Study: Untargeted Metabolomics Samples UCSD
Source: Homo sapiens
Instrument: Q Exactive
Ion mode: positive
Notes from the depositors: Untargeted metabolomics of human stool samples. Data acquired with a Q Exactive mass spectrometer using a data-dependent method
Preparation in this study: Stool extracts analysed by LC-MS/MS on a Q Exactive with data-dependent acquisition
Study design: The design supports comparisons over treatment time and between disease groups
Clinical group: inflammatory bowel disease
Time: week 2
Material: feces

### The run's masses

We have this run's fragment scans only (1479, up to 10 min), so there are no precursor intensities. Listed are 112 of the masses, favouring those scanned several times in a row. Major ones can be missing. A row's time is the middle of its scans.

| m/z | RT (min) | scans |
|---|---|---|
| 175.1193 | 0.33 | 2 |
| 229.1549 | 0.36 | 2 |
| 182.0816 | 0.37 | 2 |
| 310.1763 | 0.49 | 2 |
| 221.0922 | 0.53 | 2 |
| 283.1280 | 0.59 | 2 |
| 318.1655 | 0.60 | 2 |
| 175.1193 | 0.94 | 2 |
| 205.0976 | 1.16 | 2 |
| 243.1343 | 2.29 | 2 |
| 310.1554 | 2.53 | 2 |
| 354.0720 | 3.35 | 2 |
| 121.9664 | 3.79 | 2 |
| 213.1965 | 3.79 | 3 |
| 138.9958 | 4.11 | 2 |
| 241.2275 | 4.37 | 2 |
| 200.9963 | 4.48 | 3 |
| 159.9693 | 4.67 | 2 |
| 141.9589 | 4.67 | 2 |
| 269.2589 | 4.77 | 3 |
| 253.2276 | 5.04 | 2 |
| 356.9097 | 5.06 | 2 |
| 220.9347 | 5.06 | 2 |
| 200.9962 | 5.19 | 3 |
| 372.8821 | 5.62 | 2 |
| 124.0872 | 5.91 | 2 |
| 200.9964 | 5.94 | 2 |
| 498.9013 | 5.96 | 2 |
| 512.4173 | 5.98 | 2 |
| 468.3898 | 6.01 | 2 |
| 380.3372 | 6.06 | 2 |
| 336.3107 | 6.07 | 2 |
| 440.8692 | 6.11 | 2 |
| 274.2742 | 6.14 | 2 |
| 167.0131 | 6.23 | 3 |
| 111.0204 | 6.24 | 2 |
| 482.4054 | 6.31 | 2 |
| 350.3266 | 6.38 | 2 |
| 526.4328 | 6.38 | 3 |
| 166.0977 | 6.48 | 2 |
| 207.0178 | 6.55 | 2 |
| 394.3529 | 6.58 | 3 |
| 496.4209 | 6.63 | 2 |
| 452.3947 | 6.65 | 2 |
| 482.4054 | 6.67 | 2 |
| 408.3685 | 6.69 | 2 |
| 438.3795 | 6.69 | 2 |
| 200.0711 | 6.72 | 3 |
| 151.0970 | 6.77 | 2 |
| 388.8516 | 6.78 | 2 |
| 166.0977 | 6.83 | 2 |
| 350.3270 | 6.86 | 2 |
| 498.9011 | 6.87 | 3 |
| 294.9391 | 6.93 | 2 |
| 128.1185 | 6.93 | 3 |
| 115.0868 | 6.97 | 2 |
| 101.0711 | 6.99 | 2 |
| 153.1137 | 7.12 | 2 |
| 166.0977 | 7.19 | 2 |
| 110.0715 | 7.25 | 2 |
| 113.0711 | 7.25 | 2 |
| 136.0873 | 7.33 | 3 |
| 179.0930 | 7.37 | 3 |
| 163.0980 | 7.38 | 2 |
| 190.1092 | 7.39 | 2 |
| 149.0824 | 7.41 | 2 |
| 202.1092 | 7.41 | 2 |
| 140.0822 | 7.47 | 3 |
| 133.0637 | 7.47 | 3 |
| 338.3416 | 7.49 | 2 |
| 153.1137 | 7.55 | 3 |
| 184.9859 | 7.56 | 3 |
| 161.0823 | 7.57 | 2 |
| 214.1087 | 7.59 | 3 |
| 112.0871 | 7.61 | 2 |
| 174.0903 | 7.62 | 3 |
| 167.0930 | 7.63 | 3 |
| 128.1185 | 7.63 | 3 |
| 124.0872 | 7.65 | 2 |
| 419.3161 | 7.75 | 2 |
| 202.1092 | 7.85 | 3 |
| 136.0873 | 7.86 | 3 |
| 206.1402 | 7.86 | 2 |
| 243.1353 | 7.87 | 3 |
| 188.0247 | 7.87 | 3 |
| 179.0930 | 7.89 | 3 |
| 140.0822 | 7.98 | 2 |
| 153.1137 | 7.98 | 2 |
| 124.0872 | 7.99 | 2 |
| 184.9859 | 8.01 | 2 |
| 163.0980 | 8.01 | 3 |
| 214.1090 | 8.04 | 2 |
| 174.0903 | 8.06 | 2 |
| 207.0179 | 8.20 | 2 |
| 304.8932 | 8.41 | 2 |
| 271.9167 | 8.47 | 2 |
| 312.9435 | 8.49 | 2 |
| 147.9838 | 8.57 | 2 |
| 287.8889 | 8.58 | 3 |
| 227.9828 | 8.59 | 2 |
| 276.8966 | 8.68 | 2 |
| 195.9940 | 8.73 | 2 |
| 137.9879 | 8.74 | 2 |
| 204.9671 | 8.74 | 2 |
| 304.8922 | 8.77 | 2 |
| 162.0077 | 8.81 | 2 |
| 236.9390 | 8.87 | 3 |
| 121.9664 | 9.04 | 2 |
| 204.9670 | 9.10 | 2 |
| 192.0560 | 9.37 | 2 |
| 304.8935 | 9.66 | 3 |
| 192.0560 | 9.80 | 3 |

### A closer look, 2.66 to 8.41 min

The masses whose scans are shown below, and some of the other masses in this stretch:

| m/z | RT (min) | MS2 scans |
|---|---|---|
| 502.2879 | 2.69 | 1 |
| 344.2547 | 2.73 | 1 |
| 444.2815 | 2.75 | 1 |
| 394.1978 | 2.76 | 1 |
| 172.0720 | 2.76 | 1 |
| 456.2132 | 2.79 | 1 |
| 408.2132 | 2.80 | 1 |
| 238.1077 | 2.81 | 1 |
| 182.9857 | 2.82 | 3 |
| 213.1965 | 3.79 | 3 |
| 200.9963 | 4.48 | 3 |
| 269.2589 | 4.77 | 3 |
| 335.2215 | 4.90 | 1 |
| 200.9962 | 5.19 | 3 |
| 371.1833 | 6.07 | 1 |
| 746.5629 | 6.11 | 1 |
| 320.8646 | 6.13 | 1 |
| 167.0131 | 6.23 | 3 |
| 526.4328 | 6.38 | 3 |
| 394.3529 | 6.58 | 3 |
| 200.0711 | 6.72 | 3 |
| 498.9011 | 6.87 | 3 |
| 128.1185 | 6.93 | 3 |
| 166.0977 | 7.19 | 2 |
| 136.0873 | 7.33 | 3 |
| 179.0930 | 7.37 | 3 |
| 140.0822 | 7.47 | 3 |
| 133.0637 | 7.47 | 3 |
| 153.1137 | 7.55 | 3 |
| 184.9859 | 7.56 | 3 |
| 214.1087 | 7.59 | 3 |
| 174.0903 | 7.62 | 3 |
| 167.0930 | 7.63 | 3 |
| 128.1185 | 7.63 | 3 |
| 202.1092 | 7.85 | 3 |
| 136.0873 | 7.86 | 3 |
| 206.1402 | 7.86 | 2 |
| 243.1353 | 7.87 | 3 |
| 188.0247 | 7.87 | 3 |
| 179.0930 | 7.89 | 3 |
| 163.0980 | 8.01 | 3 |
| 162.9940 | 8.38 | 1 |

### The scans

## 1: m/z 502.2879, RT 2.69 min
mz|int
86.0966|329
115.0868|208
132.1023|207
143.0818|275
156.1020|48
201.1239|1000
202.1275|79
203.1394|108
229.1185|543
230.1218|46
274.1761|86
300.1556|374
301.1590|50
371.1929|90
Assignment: C22H40N5O8+; most likely C22H39N5O8 as [M+H]+. No structure assigned.
Fragment ions: 371.1929: C16H27N4O6+; 300.1556: C13H22N3O5+; 274.1761: C12H24N3O4+; 229.1185: C10H17N2O4+; 203.1394: C9H19N2O3+; 201.1239: C9H17N2O3+; 156.1020: C8H14NO2+; 143.0818: C6H11N2O2+; 132.1023: C6H14NO2+; 115.0868: C5H11N2O+; 86.0966: C5H12N+

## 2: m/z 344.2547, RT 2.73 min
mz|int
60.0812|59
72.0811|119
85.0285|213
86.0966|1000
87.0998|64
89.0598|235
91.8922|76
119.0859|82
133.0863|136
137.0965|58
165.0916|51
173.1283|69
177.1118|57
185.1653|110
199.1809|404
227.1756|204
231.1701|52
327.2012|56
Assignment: [M+H]+ of C17H33N3O4; a weak lead is Leu-Ile-Val, CCC(C)C(NC(=O)C(N)CC(C)C)C(=O)NC(C(=O)O)C(C)C or something close to it.
Fragment ions: 231.1701: C11H23N2O3+; 227.1756: C12H23N2O2+; 199.1809: C11H23N2O+; 185.1653: C10H21N2O+; 173.1283: C8H17N2O2+; 165.0916: C10H13O2+; 137.0965: C9H13O+; 119.0859: C9H11+; 86.0966: C5H12N+; 85.0285: C4H5O2+; 72.0811: C4H10N+; 60.0812: C3H10N+

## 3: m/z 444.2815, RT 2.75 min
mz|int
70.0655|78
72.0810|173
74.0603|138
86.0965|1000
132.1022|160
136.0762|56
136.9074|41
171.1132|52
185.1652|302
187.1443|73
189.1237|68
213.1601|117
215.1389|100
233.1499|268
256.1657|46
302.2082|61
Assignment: Tentative composition C20H38N5O6+. Another ion of the same compound would help confirm this.
Fragment ions: 302.2082: C14H28N3O4+; 256.1657: C12H22N3O3+; 233.1499: C10H21N2O4+; 215.1389: C10H19N2O3+; 213.1601: C11H21N2O2+; 189.1237: C8H17N2O3+; 187.1443: C9H19N2O2+; 185.1652: C10H21N2O+; 171.1132: C8H15N2O2+; 136.0762: C8H10NO+; 132.1022: C6H14NO2+; 86.0965: C5H12N+; 74.0603: C3H8NO+; 72.0810: C4H10N+; 70.0655: C4H8N+

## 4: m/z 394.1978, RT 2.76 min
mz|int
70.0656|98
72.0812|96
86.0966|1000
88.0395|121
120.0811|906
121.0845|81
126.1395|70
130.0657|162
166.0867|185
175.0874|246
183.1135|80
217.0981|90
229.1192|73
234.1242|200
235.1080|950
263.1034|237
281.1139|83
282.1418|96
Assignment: C19H28N3O6+; most likely C19H27N3O6 as [M+H]+. No structure assigned. Likely class: Polypeptides.
Fragment ions: 281.1139: C13H17N2O5+; 263.1034: C13H15N2O4+; 235.1080: C12H15N2O3+; 234.1242: C12H16N3O2+; 229.1192: C10H17N2O4+; 217.0981: C12H13N2O2+; 183.1135: C9H15N2O2+; 175.0874: C10H11N2O+; 166.0867: C9H12NO2+; 130.0657: C9H8N+; 120.0811: C8H10N+; 88.0395: C3H6NO2+; 86.0966: C5H12N+; 72.0812: C4H10N+; 70.0656: C4H8N+

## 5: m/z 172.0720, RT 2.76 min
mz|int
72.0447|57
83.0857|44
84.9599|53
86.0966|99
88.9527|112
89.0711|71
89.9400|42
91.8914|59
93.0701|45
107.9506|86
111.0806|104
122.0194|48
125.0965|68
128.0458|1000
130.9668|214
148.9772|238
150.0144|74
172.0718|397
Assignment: [M+H]+ of C6H9N3O3, probably Metronidazole, Cc1ncc([N+](=O)[O-])n1CCO.
Candidates for C6H9N3O3 [M+H]+, with the chance of each: Metronidazole, Cc1ncc([N+](=O)[O-])n1CCO 0.75; none of these 0.25
Fragment ions: 172.0718: C6H10N3O3+ (precursor); 128.0458: C4H6N3O2+ (C2H4O lost); 89.0711: C3H9N2O+ (C3HNO2 lost); 72.0447: C3H6NO+

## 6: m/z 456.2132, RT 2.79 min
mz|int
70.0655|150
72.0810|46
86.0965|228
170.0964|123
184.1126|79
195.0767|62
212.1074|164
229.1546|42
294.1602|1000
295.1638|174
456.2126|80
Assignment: Precursor loses C6H10O5 to 294.1602. Ranked ion formulas (unconfirmed): C24H30N3O6+ 0.62. If right, neutral C24H29N3O6, [M+H]+. Under C24H30N3O6+: assigned ions: 294.1602 C18H20N3O+, 229.1546 C11H21N2O3+, 212.1074 C14H14NO+, 195.0767 C9H11N2O3+, 184.1126 C13H14N+, 170.0964 C12H12N+, 86.0965 C5H12N+, 72.0810 C4H10N+, 70.0655 C4H8N+.

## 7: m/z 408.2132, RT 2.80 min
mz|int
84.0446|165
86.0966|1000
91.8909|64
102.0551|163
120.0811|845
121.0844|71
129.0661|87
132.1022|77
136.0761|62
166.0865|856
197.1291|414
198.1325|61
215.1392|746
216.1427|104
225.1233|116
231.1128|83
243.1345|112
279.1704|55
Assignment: [M+H]+ of C20H29N3O6; a weak lead is Glu-Ile-Phe, CCC(C)C(NC(=O)C(N)CCC(=O)O)C(=O)NC(Cc1ccccc1)C(=O)O or something close to it. Likely class: Polypeptides.
Fragment ions: 279.1704: C15H23N2O3+; 243.1345: C11H19N2O4+; 231.1128: C13H15N2O2+; 225.1233: C11H17N2O3+; 215.1392: C10H19N2O3+; 197.1291: C10H17N2O2+; 166.0865: C9H12NO2+; 136.0761: C8H10NO+; 132.1022: C6H14NO2+; 129.0661: C5H9N2O2+; 120.0811: C8H10N+; 102.0551: C4H8NO2+; 86.0966: C5H12N+; 84.0446: C4H6NO+

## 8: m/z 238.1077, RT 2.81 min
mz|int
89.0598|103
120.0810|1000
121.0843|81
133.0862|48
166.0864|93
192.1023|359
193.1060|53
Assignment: Tentatively N-lactoyl-phenylalanine, CC(O)C(=O)NC(Cc1ccccc1)C(=O)O (C12H15NO4, [M+H]+). Likely class: Carboxylic acids and derivatives.
Candidates for C12H15NO4 [M+H]+, with the chance of each: N-lactoyl-phenylalanine, CC(O)C(=O)NC(Cc1ccccc1)C(=O)O 0.59; 3-hydroxypropionyl phenylalanine, O=C(CCO)NC(Cc1ccccc1)C(=O)O 0.07; none of these 0.34
Fragment ions: 192.1023: C11H14NO2+ (CH2O2 lost); 166.0864: C9H12NO2+ (C3H4O2 lost); 133.0862: C6H13O3+; 120.0810: C8H10N+; 89.0598: C4H9O2+

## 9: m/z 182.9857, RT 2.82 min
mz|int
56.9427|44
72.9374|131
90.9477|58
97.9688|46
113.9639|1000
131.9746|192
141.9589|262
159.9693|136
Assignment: Reads as inorganic or metal-containing ion.

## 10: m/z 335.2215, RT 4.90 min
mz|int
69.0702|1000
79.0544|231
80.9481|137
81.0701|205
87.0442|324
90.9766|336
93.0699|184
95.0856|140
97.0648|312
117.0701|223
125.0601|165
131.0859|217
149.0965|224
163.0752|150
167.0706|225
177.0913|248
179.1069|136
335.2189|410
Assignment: C20H31O4+; most likely C20H30O4 as [M+H]+. No structure assigned.
Fragment ions: 335.2189: C20H31O4+ (precursor); 179.1069: C11H15O2+; 177.0913: C11H13O2+; 167.0706: C9H11O3+; 163.0752: C10H11O2+; 149.0965: C10H13O+; 131.0859: C10H11+; 125.0601: C7H9O2+; 117.0701: C9H9+; 97.0648: C6H9O+; 95.0856: C7H11+; 93.0699: C7H9+; 87.0442: C4H7O2+; 81.0701: C6H9+; 79.0544: C6H7+; 69.0702: C5H9+

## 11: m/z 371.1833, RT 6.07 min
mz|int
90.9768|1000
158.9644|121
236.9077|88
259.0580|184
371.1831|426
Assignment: The ion is C20H28NaO5+. Another ion of the same compound would help confirm this. Much of the strong signal is not assigned to this ion.

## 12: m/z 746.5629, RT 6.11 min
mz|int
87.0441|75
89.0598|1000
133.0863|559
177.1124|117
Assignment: C37H80NO13+; most likely C37H76O13 as [M+NH4]+. No structure assigned. Likely class: Organooxygen compounds.
Candidates for C37H76O13 [M+NH4]+, with the chance of each: CCCCCCCCCCCCCOCCOCCOCCOCCOCCOCCOCCOCCOCCOCCOCCOCCO 0.46; CC(C)CCCCCCCCCCOCCOCCOCCOCCOCCOCCOCCOCCOCCOCCOCCOCCO 0.04; none of these 0.50
Fragment ions: 177.1124: C8H17O4+; 133.0863: C6H13O3+; 89.0598: C4H9O2+; 87.0441: C4H7O2+

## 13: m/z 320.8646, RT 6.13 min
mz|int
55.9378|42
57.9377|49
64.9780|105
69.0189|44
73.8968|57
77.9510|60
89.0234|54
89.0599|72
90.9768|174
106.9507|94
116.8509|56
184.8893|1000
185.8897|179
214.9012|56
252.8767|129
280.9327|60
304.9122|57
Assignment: Reads as inorganic or metal-containing ion.

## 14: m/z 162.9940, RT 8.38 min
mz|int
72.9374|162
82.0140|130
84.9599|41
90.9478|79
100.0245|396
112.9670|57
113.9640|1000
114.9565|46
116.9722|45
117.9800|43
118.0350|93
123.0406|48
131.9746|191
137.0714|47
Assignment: Reads as inorganic or metal-containing ion.

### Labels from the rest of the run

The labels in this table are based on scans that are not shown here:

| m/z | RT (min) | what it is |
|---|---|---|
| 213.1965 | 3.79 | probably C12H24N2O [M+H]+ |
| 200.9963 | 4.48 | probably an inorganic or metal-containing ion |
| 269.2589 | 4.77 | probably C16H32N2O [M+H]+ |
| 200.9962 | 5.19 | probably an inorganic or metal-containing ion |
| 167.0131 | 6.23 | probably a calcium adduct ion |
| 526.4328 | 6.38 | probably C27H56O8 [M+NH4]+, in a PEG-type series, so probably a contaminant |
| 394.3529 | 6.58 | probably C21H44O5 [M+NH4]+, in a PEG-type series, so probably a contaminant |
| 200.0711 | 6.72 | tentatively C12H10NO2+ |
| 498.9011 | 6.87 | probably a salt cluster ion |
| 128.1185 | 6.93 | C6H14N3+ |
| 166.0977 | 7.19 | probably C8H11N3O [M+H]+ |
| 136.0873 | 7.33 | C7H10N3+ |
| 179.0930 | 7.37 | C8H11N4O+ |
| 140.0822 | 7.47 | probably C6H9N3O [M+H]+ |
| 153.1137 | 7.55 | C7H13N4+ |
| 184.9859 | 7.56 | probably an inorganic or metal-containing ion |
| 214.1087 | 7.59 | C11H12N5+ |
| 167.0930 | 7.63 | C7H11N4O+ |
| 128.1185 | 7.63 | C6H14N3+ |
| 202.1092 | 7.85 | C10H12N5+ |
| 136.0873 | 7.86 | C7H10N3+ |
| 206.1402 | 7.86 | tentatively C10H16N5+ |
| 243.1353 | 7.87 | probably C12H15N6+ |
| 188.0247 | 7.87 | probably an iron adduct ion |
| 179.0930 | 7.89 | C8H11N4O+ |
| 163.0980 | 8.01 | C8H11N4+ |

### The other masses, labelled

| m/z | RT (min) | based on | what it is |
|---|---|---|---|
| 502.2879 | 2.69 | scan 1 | probably C22H39N5O8 [M+H]+ |
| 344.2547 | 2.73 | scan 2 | tentatively Leu-Ile-Val or an isomer, C17H33N3O4 [M+H]+ |
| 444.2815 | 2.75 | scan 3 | tentatively C20H38N5O6+ |
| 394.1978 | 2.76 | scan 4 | probably C19H27N3O6 [M+H]+ |
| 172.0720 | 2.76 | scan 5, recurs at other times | likely Metronidazole, C6H9N3O3 [M+H]+ (perhaps background, or a peak's tail) |
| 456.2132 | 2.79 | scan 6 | unknown |
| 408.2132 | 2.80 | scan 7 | tentatively Glu-Ile-Phe or an isomer, C20H29N3O6 [M+H]+ |
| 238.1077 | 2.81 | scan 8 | tentatively N-lactoyl-phenylalanine, C12H15NO4 [M+H]+ |
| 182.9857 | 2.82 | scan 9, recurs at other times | probably an inorganic or metal-containing ion (perhaps background, or a peak's tail) |
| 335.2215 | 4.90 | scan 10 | probably C20H30O4 [M+H]+ |
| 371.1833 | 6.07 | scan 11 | probably C20H28NaO5+ (the spectrum may be mixed) |
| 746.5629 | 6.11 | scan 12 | probably C37H76O13 [M+NH4]+ |
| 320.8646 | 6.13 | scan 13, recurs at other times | probably an inorganic or metal-containing ion (perhaps background, or a peak's tail) |
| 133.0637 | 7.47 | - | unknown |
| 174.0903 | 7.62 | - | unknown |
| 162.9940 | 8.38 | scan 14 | probably an inorganic or metal-containing ion |